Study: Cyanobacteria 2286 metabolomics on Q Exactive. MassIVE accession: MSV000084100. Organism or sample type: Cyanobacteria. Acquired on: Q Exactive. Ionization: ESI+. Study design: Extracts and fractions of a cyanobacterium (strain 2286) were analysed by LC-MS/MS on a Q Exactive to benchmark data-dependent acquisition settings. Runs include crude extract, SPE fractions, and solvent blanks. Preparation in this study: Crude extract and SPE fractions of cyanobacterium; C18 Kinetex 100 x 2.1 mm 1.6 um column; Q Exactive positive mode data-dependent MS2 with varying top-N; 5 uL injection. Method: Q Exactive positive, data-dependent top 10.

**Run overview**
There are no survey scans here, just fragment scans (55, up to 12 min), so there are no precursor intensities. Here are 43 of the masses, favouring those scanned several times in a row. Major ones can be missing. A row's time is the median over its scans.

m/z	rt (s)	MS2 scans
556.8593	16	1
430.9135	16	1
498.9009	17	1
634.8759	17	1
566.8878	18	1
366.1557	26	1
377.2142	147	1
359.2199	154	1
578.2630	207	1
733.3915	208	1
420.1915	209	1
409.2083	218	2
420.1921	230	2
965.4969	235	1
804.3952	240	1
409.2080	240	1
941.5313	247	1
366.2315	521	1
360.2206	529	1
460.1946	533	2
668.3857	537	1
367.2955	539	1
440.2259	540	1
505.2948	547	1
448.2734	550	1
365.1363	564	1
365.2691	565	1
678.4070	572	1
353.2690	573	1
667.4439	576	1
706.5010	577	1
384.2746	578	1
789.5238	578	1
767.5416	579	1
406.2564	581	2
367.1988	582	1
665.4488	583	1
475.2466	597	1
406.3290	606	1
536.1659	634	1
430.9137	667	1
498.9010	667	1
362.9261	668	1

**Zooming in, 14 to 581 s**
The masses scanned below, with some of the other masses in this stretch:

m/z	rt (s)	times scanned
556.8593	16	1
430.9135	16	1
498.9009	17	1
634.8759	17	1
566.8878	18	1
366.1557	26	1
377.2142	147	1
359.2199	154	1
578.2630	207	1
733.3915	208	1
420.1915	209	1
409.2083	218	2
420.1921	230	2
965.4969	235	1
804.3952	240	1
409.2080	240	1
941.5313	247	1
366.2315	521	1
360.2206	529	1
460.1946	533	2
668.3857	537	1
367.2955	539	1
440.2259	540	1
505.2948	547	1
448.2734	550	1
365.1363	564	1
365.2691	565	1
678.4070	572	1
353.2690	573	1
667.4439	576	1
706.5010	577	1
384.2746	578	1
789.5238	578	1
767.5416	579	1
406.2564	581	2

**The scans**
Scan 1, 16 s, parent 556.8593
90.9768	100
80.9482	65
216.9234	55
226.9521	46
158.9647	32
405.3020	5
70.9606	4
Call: Likely inorganic or metal-containing ion. Estimated probability 0.80.

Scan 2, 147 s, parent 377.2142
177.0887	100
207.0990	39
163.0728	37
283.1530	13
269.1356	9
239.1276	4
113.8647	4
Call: Level 2: C14H28N6O6 | [M+H]+ | O(C)CN(COC)c1nc(N(CO)COC)nc(N(COC)COC)n1.
Peak assignments: m/z 163.0728 C6H7N6+ | m/z 177.0887 C7H9N6+ | m/z 283.1530 C11H19N6O3+

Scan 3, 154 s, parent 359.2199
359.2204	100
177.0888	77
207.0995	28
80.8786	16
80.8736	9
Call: Ion formula C20H32NaO4+; adduct and structure open. Estimated probability 0.94.
Peak assignments: m/z 177.0888 C9H14NaO2+ | m/z 207.0995 C10H16NaO3+ | m/z 359.2204 precursor

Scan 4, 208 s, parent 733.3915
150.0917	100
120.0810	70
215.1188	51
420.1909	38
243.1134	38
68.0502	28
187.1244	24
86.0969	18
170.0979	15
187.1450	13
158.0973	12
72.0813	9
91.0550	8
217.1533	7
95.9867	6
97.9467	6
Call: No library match. No confident formula. Low-mass fragments fit 170.0979 C12H12N+, 158.0973 C11H12N+, 120.0810 C8H10N+, 91.0550 C7H7+, 86.0969 C5H12N+, 72.0813 C4H10N+, 68.0502 C4H6N+. Possible markers: 120.0810 (phenylalanine immonium), 86.0969 (leucine or isoleucine immonium).

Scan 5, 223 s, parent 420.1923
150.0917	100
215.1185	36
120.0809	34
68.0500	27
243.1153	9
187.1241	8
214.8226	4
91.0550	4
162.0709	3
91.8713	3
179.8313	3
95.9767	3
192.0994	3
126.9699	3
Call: Ion C24H26N3O4+, likely [M+H]+ of C24H25N3O4; structure open. Estimated probability 0.70.
Peak assignments: m/z 68.0500 C4H6N+ | m/z 120.0809 C8H10N+ | m/z 150.0917 C9H12NO+ | m/z 187.1241 C12H15N2+ | m/z 215.1185 C13H15N2O+
Candidates for C24H25N3O4 [M+H]+, with the chance of each: CN1C(=O)C(Cc2ccccc2)NC(=O)C2CC=CN2C(=O)C1Cc1ccc(O)cc1 (in silico) (16%) | other (84%)

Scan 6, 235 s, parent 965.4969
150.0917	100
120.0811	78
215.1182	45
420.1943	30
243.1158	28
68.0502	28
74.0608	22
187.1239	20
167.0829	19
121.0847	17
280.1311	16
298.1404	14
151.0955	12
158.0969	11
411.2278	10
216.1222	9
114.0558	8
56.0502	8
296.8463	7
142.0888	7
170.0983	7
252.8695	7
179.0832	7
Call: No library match. No confident formula. Low-mass fragments fit 158.0969 C11H12N+, 120.0811 C8H10N+, 114.0558 C5H8NO2+, 74.0608 C3H8NO+, 68.0502 C4H6N+, 56.0502 C3H6N+. Possible markers: 120.0811 (phenylalanine immonium).

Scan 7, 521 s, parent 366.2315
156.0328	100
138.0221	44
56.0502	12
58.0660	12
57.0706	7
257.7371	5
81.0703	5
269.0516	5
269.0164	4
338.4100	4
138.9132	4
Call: Tentative composition C17H36NO5S+. Estimated probability 0.85.
Peak assignments: m/z 56.0502 C3H6N+ | m/z 57.0706 C4H9+ | m/z 58.0660 C3H8N+ | m/z 81.0703 C6H9+ | m/z 138.0221 C3H8NO3S+ | m/z 156.0328 C3H10NO4S+
Candidates for C17H35NO5S [M+H]+, with the chance of each: 2-hydroxy-3-(tetradecanoylamino)propane-1-sulfonic acid, CCCCCCCCCCCCCC(=O)NCC(O)CS(=O)(=O)O (20%) | 2-hydroxy-1-(tetradecanoylamino)propane-1-sulfonic acid, CCCCCCCCCCCCCC(=O)NC(C(C)O)S(=O)(=O)O (12%) | other (68%)

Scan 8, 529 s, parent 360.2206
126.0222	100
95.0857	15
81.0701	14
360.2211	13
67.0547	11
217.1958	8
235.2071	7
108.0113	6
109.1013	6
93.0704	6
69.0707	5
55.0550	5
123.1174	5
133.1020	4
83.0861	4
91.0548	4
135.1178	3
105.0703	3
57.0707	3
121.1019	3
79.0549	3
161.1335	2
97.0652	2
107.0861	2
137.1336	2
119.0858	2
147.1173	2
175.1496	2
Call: Tentatively the lipid FA 16:2 amide of taurine (C18H33NO4S, [M+H]+). Estimated probability 0.64.
Peak assignments: m/z 55.0550 C4H7+ | m/z 67.0547 C5H7+ | m/z 69.0707 C5H9+ | m/z 81.0701 C6H9+ | m/z 93.0704 C7H9+ | m/z 95.0857 C7H11+ | m/z 108.0113 C2H6NO2S+ | m/z 109.1013 C8H13+ | m/z 123.1174 C9H15+ | m/z 126.0222 C2H8NO3S+ | m/z 133.1020 C10H13+ | m/z 217.1958 C16H25+ | m/z 235.2071 C16H27O+ | m/z 360.2211 precursor

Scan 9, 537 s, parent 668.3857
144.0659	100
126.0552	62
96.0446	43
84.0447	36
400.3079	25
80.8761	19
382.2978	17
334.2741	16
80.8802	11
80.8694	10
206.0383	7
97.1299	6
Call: Tentative composition C31H58NO14+. Estimated probability 0.51.
Peak assignments: m/z 84.0447 C4H6NO+ | m/z 96.0446 C5H6NO+ | m/z 126.0552 C6H8NO2+ | m/z 144.0659 C6H10NO3+ | m/z 334.2741 C21H36NO2+ | m/z 382.2978 C22H40NO4+ | m/z 400.3079 C22H42NO5+

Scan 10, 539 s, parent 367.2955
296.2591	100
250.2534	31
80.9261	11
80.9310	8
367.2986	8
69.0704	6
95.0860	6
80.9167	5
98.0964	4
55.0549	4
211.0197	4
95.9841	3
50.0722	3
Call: Tentative composition C21H39N2O3+. Estimated probability 0.60.
Peak assignments: m/z 69.0704 C5H9+ | m/z 95.0860 C7H11+ | m/z 98.0964 C6H12N+ | m/z 250.2534 C17H32N+ | m/z 296.2591 C18H34NO2+ | m/z 367.2986 precursor
Candidates for C21H38N2O3 [M+H]+, with the chance of each: CC(=O)N(CC(=O)O)C1CCCN(CC2CCC(C(C)(C)C)CC2)CC1 (11%) | other (89%)

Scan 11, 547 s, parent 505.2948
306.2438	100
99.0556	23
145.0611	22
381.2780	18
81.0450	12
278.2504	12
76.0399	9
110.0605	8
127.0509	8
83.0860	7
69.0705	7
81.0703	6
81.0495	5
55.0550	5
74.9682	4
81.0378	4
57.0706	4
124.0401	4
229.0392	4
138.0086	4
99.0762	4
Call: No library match. No confident formula. Low-mass fragments fit 145.0611 C5H9N2O3+, 110.0605 C6H8NO+, 99.0556 C4H7N2O+, 83.0860 C6H11+, 81.0703 C6H9+, 81.0450 C4H5N2+, 76.0399 C2H6NO2+, 69.0705 C5H9+, 55.0550 C4H7+.

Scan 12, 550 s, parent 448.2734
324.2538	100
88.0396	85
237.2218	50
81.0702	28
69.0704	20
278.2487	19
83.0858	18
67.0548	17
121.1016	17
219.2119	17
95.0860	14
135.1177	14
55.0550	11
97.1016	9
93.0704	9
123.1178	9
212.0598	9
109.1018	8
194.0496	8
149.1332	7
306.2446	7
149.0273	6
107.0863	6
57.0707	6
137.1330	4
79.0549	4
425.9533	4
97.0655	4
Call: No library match. Ranked ion formulas (unconfirmed): C22H42NO6S+, score 0.64. Top candidate: [M+H]+ of C22H41NO6S. Assuming C22H42NO6S+: assigned ions: 324.2538 C19H34NO3+, 306.2446 C19H32NO2+, 278.2487 C18H32NO+, 237.2218 C16H29O+, 219.2119 C16H27+, 212.0598 C6H14NO5S+, 194.0496 C6H12NO4S+, 149.1332 C11H17+, 149.0273 C5H9O3S+, 137.1330 C10H17+, 135.1177 C10H15+, 123.1178 C9H15+, 121.1016 C9H13+, 109.1018 C8H13+, 107.0863 C8H11+, 97.1016 C7H13+, 95.0860 C7H11+, 93.0704 C7H9+, 88.0396 C3H6NO2+, 83.0858 C6H11+, 81.0702 C6H9+, 79.0549 C6H7+, 69.0704 C5H9+, 67.0548 C5H7+, 57.0707 C4H9+, 55.0550 C4H7+.

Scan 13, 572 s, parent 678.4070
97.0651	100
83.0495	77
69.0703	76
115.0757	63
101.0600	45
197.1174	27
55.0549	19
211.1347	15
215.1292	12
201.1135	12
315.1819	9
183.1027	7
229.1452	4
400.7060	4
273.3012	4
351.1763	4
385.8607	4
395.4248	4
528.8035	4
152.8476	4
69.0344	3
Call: Ion C33H60NO13+, likely [M+NH4]+ of C33H56O13; structure open. Estimated probability 0.94.
Peak assignments: m/z 55.0549 C4H7+ | m/z 69.0703 C5H9+ | m/z 83.0495 C5H7O+ | m/z 97.0651 C6H9O+ | m/z 101.0600 C5H9O2+ | m/z 115.0757 C6H11O2+ | m/z 183.1027 C10H15O3+ | m/z 197.1174 C11H17O3+ | m/z 201.1135 C10H17O4+ | m/z 215.1292 C11H19O4+ | m/z 229.1452 C12H21O4+ | m/z 315.1819 C16H27O6+ | m/z 351.1763 C26H23O+ | m/z 395.4248 C27H55O+

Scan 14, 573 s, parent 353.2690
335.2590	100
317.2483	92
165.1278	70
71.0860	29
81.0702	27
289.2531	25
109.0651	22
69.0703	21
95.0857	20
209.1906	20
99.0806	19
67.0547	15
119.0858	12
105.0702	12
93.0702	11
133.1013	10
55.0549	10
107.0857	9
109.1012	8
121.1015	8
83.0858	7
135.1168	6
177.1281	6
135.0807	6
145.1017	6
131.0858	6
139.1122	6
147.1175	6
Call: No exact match. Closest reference: FA 18:2;O3 ([M+H-H2O]+ 311.2217), shifted by +42.0470 (+C3H6). That gives C21H37O4+. The scaffold is a hypothesis.
Peak assignments: m/z 55.0549 C4H7+ | m/z 67.0547 C5H7+ | m/z 69.0703 C5H9+ | m/z 81.0702 C6H9+ | m/z 83.0858 C6H11+ | m/z 93.0702 C7H9+ | m/z 95.0857 C7H11+ | m/z 105.0702 C8H9+ | m/z 107.0857 C8H11+ | m/z 109.0651 C7H9O+ | m/z 109.1012 C8H13+ | m/z 119.0858 C9H11+ | m/z 121.1015 C9H13+ | m/z 131.0858 C10H11+ | m/z 133.1013 C10H13+ | m/z 135.0807 C9H11O+ | m/z 135.1168 C10H15+ | m/z 139.1122 C9H15O+ | m/z 145.1017 C11H13+ | m/z 147.1175 C11H15+ | m/z 165.1278 C11H17O+ | m/z 177.1281 C12H17O+ | m/z 317.2483 C21H33O2+ | m/z 335.2590 C21H35O3+

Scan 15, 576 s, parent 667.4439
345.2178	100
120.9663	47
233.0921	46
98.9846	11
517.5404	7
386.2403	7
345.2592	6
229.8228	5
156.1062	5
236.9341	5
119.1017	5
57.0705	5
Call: Ion formula C32H70NaO8P2+; adduct and structure open. Estimated probability 0.99.
Peak assignments: m/z 57.0705 C4H9+ | m/z 233.0921 C8H19NaO4P+

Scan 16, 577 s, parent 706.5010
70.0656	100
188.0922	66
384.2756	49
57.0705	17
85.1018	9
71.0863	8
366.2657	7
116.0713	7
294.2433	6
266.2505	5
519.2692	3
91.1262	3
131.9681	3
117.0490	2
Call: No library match. Ranked ion formulas (unconfirmed): C37H73NO9P+, score 0.71. Top candidate: [M+H]+ of C37H72NO9P. Assuming C37H73NO9P+: fragments: 384.2756 C21H38NO5+, 366.2657 C21H36NO4+, 294.2433 C18H32NO2+, 188.0922 C8H14NO4+, 116.0713 C5H10NO2+, 85.1018 C6H13+, 71.0863 C5H11+, 70.0656 C4H8N+, 57.0705 C4H9+.

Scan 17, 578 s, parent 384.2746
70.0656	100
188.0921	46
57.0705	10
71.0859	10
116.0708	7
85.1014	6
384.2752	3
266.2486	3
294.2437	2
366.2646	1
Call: Tentative composition C21H38NO5+. Estimated probability 0.84. Likely class: Carboxylic acids and derivatives.
Peak assignments: m/z 57.0705 C4H9+ | m/z 70.0656 C4H8N+ | m/z 71.0859 C5H11+ | m/z 85.1014 C6H13+ | m/z 116.0708 C5H10NO2+ | m/z 188.0921 C8H14NO4+ | m/z 384.2752 precursor

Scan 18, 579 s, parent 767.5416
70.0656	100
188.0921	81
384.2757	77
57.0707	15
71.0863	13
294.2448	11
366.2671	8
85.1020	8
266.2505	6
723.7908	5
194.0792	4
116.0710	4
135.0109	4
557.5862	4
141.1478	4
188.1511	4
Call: Possibly a dimer of the ion at 384.2757. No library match. No confident formula. Low-mass fragments fit 85.1020 C6H13+, 71.0863 C5H11+, 70.0656 C4H8N+, 57.0707 C4H9+. Possible markers: 70.0656 (proline immonium).

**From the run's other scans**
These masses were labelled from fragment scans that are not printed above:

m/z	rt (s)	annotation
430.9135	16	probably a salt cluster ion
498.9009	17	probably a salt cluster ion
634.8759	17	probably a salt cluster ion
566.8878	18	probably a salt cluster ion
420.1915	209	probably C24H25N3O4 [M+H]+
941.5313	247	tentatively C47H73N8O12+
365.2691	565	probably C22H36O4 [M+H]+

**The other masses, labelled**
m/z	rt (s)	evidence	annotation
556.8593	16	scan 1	probably an inorganic or metal-containing ion
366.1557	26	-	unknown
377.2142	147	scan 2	putatively COCN(CO)c1nc(N(COC)COC)nc(N(COC)COC)n1, C14H28N6O6 [M+H]+, usually a lab contaminant
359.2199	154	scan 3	C20H32NaO4+
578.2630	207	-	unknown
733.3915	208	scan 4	unknown
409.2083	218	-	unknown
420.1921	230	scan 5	probably C24H25N3O4 [M+H]+
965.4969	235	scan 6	unknown
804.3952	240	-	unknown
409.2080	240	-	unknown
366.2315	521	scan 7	tentatively C17H36NO5S+
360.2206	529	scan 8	tentatively FA 16:2 amide of taurine, C18H33NO4S [M+H]+
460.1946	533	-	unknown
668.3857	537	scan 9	tentatively C31H58NO14+
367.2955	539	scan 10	tentatively C21H39N2O3+
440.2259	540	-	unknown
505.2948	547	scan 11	unknown
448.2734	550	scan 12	unknown
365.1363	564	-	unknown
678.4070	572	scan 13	probably C33H56O13 [M+NH4]+
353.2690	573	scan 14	C21H37O4+
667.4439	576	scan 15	C32H70NaO8P2+
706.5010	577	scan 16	unknown
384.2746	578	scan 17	tentatively C21H38NO5+
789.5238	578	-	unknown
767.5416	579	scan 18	unknown
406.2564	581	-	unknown